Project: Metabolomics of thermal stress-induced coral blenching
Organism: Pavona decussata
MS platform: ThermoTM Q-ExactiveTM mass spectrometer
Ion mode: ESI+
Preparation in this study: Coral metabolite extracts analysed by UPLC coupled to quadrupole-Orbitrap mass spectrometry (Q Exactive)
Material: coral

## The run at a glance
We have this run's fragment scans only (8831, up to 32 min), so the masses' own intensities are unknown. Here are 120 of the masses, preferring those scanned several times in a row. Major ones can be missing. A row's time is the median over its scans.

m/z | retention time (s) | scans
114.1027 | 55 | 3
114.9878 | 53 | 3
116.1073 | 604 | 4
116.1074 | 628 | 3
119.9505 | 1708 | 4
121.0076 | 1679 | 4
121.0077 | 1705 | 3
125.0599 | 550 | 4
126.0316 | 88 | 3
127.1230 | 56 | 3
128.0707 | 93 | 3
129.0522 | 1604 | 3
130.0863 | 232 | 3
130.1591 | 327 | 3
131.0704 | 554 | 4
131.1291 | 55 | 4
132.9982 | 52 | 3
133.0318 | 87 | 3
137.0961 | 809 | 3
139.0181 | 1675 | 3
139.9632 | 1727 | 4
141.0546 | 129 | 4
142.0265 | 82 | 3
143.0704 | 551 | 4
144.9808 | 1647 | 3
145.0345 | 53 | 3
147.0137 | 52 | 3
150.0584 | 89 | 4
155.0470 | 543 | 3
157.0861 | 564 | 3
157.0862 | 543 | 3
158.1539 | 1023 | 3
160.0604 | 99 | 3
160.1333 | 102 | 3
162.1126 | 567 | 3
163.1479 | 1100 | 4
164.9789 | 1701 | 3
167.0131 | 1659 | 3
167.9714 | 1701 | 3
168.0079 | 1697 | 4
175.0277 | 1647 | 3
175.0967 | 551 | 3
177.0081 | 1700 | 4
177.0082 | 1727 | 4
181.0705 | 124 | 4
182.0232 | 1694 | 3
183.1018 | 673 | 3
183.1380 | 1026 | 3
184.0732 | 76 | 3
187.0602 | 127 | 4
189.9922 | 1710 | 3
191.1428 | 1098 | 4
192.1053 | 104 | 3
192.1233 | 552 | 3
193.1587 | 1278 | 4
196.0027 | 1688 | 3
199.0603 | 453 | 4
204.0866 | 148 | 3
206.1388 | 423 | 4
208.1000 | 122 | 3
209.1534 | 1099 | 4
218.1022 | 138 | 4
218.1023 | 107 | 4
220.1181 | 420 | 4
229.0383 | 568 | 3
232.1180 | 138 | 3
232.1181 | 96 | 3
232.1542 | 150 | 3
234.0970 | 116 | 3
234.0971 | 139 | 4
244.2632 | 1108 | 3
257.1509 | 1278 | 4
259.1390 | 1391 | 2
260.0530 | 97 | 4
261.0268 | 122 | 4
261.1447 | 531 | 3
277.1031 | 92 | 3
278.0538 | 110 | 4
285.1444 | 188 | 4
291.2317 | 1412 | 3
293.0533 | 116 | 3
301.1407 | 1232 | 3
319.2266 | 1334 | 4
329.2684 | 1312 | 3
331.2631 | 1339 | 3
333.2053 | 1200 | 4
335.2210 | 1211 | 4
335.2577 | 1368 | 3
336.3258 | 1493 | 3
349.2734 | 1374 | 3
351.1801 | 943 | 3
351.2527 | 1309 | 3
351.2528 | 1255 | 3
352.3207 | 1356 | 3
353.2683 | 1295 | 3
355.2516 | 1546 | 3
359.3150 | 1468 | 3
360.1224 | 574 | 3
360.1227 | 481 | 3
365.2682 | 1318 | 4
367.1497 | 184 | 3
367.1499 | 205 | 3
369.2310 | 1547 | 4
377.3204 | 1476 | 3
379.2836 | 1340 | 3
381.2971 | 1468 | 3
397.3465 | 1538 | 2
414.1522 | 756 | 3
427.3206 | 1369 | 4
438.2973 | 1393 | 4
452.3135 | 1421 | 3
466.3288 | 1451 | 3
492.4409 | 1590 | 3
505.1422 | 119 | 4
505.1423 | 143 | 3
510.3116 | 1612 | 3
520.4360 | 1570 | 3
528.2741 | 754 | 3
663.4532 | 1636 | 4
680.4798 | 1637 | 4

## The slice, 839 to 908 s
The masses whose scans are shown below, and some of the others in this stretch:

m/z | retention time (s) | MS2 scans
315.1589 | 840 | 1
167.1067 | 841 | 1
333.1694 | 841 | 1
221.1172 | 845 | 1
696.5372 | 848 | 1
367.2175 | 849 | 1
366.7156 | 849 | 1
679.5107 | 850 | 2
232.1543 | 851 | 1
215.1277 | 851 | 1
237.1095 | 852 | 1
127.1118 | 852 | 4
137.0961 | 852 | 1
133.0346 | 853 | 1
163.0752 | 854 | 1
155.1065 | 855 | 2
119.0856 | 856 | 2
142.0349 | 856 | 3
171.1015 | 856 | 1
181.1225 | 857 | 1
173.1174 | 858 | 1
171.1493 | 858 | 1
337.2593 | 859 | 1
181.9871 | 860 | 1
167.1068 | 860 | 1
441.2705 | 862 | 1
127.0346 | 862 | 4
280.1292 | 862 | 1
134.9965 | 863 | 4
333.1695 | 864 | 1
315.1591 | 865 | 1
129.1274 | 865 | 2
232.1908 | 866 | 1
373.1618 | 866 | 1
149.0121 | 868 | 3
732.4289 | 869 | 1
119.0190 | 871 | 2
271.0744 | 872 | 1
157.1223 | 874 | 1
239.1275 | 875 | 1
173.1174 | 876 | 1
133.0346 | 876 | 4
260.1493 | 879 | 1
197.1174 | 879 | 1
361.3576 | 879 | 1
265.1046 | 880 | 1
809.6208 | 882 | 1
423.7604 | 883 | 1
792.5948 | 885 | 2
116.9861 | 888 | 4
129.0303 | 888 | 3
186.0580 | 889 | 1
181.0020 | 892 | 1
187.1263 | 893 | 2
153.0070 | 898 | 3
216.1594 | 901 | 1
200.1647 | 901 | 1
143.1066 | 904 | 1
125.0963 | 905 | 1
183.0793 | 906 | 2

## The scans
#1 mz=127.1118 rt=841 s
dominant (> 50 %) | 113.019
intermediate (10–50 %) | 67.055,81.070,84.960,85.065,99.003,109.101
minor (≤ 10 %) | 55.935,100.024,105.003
Fragments: 109.101 C8H13+, 81.070 C6H9+, 67.055 C5H7+. Likely formula C8H14O ([M+H]+, ion C8H15O+). Much of the strong signal is not assigned to this ion.

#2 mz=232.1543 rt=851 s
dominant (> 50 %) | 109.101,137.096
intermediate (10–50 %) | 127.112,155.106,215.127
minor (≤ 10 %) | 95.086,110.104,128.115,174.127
Peaks explained: 155.106 C9H15O2+, 137.096 C9H13O+, 127.112 C8H15O+, 109.101 C8H13+. The ion is C11H22NO4+. (p = 1.00)

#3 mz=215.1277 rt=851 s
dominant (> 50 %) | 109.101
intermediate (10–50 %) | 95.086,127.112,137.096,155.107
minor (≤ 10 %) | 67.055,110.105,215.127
Peaks explained: 137.096 C9H13O+, 127.112 C8H15O+, 109.101 C8H13+. Likely formula C11H18O4 ([M+H]+, ion C11H19O4+). (p = 0.95)

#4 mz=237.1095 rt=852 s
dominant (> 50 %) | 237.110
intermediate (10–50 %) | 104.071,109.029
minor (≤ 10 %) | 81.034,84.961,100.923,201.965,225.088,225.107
Appears at about the same time as scan 3, and together they fit one molecule, C11H18O4, as [M+H]+ there and [M+Na]+ here. So this ion is probably C11H18NaO4+.

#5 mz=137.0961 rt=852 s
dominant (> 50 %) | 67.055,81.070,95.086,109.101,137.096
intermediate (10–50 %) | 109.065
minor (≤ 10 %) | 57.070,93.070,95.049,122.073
Fragments: 109.101 C8H13+, 81.070 C6H9+. The ion is C9H13O+. (p = 1.00)

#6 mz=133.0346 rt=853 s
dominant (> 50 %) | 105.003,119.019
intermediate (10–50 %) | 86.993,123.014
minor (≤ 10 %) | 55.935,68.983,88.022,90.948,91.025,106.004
Probably not a sample metabolite as such: magnesium adduct ion, MgC3H9O4+. (p = 0.97)

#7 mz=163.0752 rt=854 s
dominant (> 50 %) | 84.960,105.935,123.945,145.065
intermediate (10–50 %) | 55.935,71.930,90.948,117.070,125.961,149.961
Assigned product ions: 145.065 C10H9O+, 117.070 C9H9+. Ion formula probably C10H11O2+. Much of the strong signal is not assigned to this ion.

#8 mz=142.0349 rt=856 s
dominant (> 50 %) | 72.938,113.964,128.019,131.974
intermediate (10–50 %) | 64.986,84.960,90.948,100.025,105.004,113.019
Neutral losses: C2H2O to 100.025.

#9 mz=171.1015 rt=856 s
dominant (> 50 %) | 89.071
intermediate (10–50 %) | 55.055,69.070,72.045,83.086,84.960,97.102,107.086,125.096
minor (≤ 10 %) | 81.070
Peaks explained: 97.102 C7H13+, 83.086 C6H11+. The ion is C9H15O3+. (p = 0.94).
Chance of each structure:
  0.21 Azelaic acid, O=C(O)CCCCCCCC(=O)O as [M+H-H2O]+
  0.07 4-hydroxybut-2-enyl 3-methylbut-2-enoate, CC(C)=CC(=O)OCC=CCO as [M+H]+
  0.72 none of these

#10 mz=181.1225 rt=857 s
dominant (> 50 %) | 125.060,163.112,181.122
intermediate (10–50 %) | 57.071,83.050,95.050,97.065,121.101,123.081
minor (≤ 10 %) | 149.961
Peaks explained: 163.112 C11H15O+, 125.060 C7H9O2+, 123.081 C8H11O+, 121.101 C9H13+, 83.050 C5H7O+, 57.071 C4H9+. Likely formula C11H16O2 ([M+H]+, ion C11H17O2+). (p = 0.83)

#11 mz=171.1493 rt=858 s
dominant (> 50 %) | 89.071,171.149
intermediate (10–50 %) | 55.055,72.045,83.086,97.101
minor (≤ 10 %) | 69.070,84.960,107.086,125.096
Peaks explained: 97.101 C7H13+, 89.071 C3H9N2O+, 83.086 C6H11+, 72.045 C3H6NO+. [M+H]+ of C9H18N2O; a weak lead is 3-Cyclohexyl-1,1-dimethylurea, CN(C)C(=O)NC1CCCCC1 or something close to it. (p = 0.53).
Chance of each structure for C9H18N2O [M+H]+:
  0.31 3-Cyclohexyl-1,1-dimethylurea, CN(C)C(=O)NC1CCCCC1
  0.69 none of these

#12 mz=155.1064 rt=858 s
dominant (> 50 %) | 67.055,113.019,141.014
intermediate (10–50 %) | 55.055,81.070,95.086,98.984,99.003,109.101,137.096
Peaks explained: 109.101 C8H13+, 95.086 C7H11+, 81.070 C6H9+, 67.055 C5H7+. Likely formula C9H14O2 ([M+H]+, ion C9H15O2+). (p = 0.79).
Chance of each structure for C9H14O2 [M+H]+:
  0.12 5-pentyl-3H-furan-2-one, CCCCCC1=CCC(=O)O1
  0.88 none of these

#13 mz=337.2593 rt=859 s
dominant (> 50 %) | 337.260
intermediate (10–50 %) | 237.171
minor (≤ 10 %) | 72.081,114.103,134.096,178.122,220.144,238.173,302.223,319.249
Assigned ions: 302.223 C18H28N3O+, 237.171 C12H21N4O+, 220.144 C12H18N3O+. Ion formula probably C18H33N4O2+. (p = 0.76)

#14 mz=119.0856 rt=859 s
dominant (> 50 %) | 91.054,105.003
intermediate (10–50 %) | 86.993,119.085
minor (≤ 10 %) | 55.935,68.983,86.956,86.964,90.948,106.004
Ion formula probably C9H11+. Another ion of the same compound would help confirm this.

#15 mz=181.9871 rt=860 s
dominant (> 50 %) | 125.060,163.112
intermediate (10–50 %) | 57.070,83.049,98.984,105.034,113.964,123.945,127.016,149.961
Reads as inorganic or metal-containing ion. A better scan would help confirm this. (p = 0.78)

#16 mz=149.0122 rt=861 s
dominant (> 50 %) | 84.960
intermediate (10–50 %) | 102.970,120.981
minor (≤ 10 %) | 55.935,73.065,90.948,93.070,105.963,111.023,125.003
Probably not a sample metabolite as such: calcium adduct ion, CaC3H9O4+. (p = 0.72)

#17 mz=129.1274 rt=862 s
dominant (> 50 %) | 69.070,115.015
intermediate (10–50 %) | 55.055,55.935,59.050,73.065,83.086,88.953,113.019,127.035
Fragments: 83.086 C6H11+, 73.065 C4H9O+, 69.070 C5H9+, 59.050 C3H7O+, 55.055 C4H7+. Likely formula C8H16O ([M+H]+, ion C8H17O+). Much of the strong signal is not assigned to this ion.

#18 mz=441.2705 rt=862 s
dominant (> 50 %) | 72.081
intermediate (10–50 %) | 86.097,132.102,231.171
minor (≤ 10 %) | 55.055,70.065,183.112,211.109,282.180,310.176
Assigned product ions: 310.176 C15H24N3O4+, 231.171 C11H23N2O3+, 183.112 C9H15N2O2+, 132.102 C6H14NO2+, 86.097 C5H12N+, 72.081 C4H10N+. Likely formula C21H36N4O6 ([M+H]+, ion C21H37N4O6+). (p = 0.88).
Chance of each structure for C21H36N4O6 [M+H]+:
  0.13 CC(C)CC(NC(=O)C(NC(=O)C(NC(=O)C1CCC(=O)N1)C(C)C)C(C)C)C(=O)O (in silico)
  0.09 CCC(C)C(NC(=O)C(NC(=O)C(NC(=O)C1CCC(=O)N1)C(C)C)C(C)C)C(=O)O (in silico)
  0.78 none of these

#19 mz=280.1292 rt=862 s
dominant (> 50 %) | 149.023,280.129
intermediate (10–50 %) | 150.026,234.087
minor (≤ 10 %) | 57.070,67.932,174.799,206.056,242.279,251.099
Tentative formulas, best first: C13H18N3O4+ 0.87. The first would be C13H17N3O4 as [M+H]+. If C13H18N3O4+: assigned ions: 234.087 C11H12N3O3+, 149.023 C8H5O3+, 57.070 C4H9+. Neutral losses: C2H6O to 234.087.

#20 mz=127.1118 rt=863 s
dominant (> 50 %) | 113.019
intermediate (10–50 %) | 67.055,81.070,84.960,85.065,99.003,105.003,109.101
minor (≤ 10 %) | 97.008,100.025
Peaks explained: 109.101 C8H13+, 85.065 C5H9O+, 81.070 C6H9+, 67.055 C5H7+. Likely formula C8H14O ([M+H]+, ion C8H15O+). Much of the strong signal is not assigned to this ion.

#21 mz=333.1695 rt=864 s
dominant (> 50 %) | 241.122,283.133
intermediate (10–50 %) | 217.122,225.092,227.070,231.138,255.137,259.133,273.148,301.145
Fragment formulas: 301.145 C18H21O4+, 283.133 C18H19O3+, 255.137 C17H19O2+, 241.122 C16H17O2+. The ion is C19H25O5+. (p = 0.92)

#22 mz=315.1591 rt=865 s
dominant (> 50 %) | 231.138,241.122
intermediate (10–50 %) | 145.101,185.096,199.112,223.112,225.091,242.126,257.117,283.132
Assigned product ions: 257.117 C16H17O3+, 241.122 C16H17O2+, 231.138 C15H19O2+, 225.091 C15H13O2+, 199.112 C14H15O+, 145.101 C11H13+. The ion is C19H23O4+. (p = 0.96)

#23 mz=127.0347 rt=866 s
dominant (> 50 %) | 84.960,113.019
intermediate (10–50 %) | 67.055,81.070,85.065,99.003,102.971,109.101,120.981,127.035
Neutral losses: C2H4 to 99.003. By mass alone: 67.055 C5H7+.

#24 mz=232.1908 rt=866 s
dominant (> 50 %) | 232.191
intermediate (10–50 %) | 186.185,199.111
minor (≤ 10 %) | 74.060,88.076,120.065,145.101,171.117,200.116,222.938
Assigned product ions: 186.185 C11H24NO+, 88.076 C4H10NO+, 74.060 C3H8NO+. Likely formula C12H25NO3 ([M+H]+, ion C12H26NO3+). (p = 0.98). Class: Carboxylic acids and derivatives.
Chance of each structure for C12H25NO3 [M+H]+:
  0.16 CCCCCCCCN(CCO)CC(=O)O (in silico)
  0.84 none of these

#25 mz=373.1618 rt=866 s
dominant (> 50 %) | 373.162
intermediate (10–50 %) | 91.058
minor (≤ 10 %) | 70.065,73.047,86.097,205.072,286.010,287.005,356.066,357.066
By mass alone: 86.097 C5H12N+, 70.065 C4H8N+. Possible markers: 86.097 (leucine or isoleucine immonium), 70.065 (proline immonium).

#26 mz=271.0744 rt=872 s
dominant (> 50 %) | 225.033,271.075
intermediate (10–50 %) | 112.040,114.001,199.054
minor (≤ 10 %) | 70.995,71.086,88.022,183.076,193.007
Tentative formulas, best first: C11H15N2O4S+ 0.89. The first would be C11H14N2O4S as [M+H]+. If C11H15N2O4S+: peaks explained: 225.033 C9H9N2O3S+, 114.001 C4H4NOS+. Neutral losses: C2H6O to 225.033.

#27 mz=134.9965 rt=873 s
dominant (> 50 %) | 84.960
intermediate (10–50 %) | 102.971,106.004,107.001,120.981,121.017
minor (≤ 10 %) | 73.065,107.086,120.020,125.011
Reads as metal adduct ion. (p = 0.83)

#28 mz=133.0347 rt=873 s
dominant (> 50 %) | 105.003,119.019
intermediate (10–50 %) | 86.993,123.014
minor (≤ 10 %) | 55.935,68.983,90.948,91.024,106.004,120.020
Probably not a sample metabolite as such: magnesium adduct ion, MgC3H9O4+. (p = 0.97)

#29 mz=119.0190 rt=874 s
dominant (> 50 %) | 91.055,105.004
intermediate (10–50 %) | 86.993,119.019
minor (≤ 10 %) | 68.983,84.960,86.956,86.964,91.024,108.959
Probably not a sample metabolite as such: magnesium adduct ion, MgC2H7O4+. (p = 0.97)

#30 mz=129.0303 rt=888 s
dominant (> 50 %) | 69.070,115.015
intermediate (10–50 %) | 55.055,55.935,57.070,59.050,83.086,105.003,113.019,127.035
No confident match or formula.

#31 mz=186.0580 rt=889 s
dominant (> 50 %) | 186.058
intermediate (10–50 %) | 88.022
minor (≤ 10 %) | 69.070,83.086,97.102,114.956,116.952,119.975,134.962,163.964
Reads as inorganic or metal-containing ion. A better scan would help confirm this. (p = 0.78)

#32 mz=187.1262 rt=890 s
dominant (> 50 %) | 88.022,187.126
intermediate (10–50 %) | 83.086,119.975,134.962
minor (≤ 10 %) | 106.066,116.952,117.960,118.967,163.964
Peaks explained: 88.022 C3H6NS+, 83.086 C6H11+. Likely 3-cyclohexyl-1,1-dimethylthiourea, CN(C)C(=S)NC1CCCCC1 (C9H18N2S, [M+H]+). (p = 0.72).
Chance of each structure for C9H18N2S [M+H]+:
  0.72 3-cyclohexyl-1,1-dimethylthiourea, CN(C)C(=S)NC1CCCCC1
  0.28 none of these

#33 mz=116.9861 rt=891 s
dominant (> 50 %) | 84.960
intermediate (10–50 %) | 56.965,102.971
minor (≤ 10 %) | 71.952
Reads as inorganic or metal-containing ion. (p = 0.80)

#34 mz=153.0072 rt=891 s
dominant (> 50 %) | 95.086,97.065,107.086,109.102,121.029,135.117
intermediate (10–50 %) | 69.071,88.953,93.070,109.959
Unassigned.

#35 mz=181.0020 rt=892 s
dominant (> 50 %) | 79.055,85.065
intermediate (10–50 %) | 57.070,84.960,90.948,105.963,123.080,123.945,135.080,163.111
Unassigned.

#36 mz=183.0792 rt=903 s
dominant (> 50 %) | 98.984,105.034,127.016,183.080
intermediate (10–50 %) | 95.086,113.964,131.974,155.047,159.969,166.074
By mass alone: 95.086 C7H11+.

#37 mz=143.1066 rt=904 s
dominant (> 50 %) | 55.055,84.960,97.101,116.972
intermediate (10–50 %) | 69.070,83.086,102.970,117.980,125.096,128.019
Assigned product ions: 97.101 C7H13+, 55.055 C4H7+. Likely formula C8H14O2 ([M+H]+, ion C8H15O2+). Much of the strong signal is not assigned to this ion.

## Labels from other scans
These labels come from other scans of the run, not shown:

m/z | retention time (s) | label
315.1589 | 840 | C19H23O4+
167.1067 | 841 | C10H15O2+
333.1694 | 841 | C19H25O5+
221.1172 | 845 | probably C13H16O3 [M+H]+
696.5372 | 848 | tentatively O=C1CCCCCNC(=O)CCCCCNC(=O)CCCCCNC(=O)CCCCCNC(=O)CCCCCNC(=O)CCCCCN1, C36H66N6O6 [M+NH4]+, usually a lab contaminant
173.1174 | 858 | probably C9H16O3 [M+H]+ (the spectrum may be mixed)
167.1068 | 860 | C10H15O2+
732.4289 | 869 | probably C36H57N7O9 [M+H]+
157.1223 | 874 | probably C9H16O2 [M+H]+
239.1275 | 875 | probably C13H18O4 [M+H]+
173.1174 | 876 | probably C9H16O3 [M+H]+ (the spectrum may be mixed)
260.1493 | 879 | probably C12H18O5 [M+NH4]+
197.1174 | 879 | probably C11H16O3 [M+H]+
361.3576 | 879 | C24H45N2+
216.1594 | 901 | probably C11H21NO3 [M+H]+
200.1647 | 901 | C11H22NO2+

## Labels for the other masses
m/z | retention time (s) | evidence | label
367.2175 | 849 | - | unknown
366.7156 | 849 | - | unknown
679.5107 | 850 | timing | probably [M+H]+ of the molecule that gives 696.5372 (C36H66N6O6), usually a lab contaminant
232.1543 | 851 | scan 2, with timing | probably [M+NH4]+ of the molecule that gives 215.1277 (C11H18O4)
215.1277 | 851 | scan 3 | probably C11H18O4 [M+H]+
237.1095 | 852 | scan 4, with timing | probably [M+Na]+ of the molecule that gives 215.1277 (C11H18O4)
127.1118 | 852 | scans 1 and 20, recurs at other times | probably C8H14O [M+H]+ (the spectrum may be mixed) (perhaps background, or a peak's tail)
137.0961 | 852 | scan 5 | C9H13O+
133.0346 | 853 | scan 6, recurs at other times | probably a magnesium adduct ion (perhaps background, or a peak's tail)
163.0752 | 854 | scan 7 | tentatively C10H11O2+ (the spectrum may be mixed)
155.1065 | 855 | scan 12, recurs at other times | probably C9H14O2 [M+H]+ (perhaps background, or a peak's tail)
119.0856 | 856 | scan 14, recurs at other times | tentatively C9H11+ (perhaps background, or a peak's tail)
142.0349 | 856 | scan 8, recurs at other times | unknown (perhaps background, or a peak's tail)
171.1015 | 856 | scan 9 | C9H15O3+
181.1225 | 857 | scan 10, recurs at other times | probably C11H16O2 [M+H]+ (perhaps background, or a peak's tail)
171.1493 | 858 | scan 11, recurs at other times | tentatively 3-Cyclohexyl-1,1-dimethylurea or an isomer, C9H18N2O [M+H]+ (perhaps background, or a peak's tail)
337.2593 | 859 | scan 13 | tentatively C18H33N4O2+
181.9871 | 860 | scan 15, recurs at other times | probably an inorganic or metal-containing ion (perhaps background, or a peak's tail)
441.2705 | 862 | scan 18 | probably C21H36N4O6 [M+H]+
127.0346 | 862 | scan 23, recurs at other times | unknown (perhaps background, or a peak's tail)
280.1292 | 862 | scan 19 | unknown
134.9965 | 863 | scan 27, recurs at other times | probably a metal adduct ion (perhaps background, or a peak's tail)
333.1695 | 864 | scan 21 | C19H25O5+
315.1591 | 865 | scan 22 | C19H23O4+
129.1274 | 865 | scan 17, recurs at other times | probably C8H16O [M+H]+ (the spectrum may be mixed) (perhaps background, or a peak's tail)
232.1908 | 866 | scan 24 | probably C12H25NO3 [M+H]+
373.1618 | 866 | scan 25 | unknown
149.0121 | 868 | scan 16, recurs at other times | probably a calcium adduct ion (perhaps background, or a peak's tail)
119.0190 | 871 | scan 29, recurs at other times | probably a magnesium adduct ion (perhaps background, or a peak's tail)
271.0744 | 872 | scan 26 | unknown
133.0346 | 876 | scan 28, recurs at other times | probably a magnesium adduct ion (perhaps background, or a peak's tail)
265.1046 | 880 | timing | probably [M+Na]+ of the molecule that gives 260.1493 (C12H18O5)
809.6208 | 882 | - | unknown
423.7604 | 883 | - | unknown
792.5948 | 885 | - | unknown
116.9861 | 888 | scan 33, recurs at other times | probably an inorganic or metal-containing ion (perhaps background, or a peak's tail)
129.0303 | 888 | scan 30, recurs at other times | unknown (perhaps background, or a peak's tail)
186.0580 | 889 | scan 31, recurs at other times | probably an inorganic or metal-containing ion (perhaps background, or a peak's tail)
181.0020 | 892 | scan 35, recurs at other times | unknown (perhaps background, or a peak's tail)
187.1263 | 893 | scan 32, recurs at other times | likely 3-cyclohexyl-1,1-dimethylthiourea, C9H18N2S [M+H]+ (perhaps background, or a peak's tail)
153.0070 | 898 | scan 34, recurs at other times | unknown (perhaps background, or a peak's tail)
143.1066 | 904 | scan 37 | probably C8H14O2 [M+H]+ (the spectrum may be mixed)
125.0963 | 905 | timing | probably [M+H-H2O]+ of the molecule that gives 143.1066 (C8H14O2)
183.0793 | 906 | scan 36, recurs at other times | unknown (perhaps background, or a peak's tail)

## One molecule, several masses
- At 848 s, 2 masses probably come from one molecule, tentatively O=C1CCCCCNC(=O)CCCCCNC(=O)CCCCCNC(=O)CCCCCNC(=O)CCCCCNC(=O)CCCCCN1 (C36H66N6O6), usually a lab contaminant: 696.5372 [M+NH4]+ and 679.5107 [M+H]+.
- At 851 s, 3 masses probably come from one molecule, C11H18O4: 215.1277 [M+H]+, 237.1095 [M+Na]+ and 232.1543 [M+NH4]+.
- At 879 s, 2 masses probably come from one molecule, C12H18O5: 260.1493 [M+NH4]+ and 265.1046 [M+Na]+.
- At 904 s, 2 masses probably come from one molecule, C8H14O2: 143.1066 [M+H]+ and 125.0963 [M+H-H2O]+.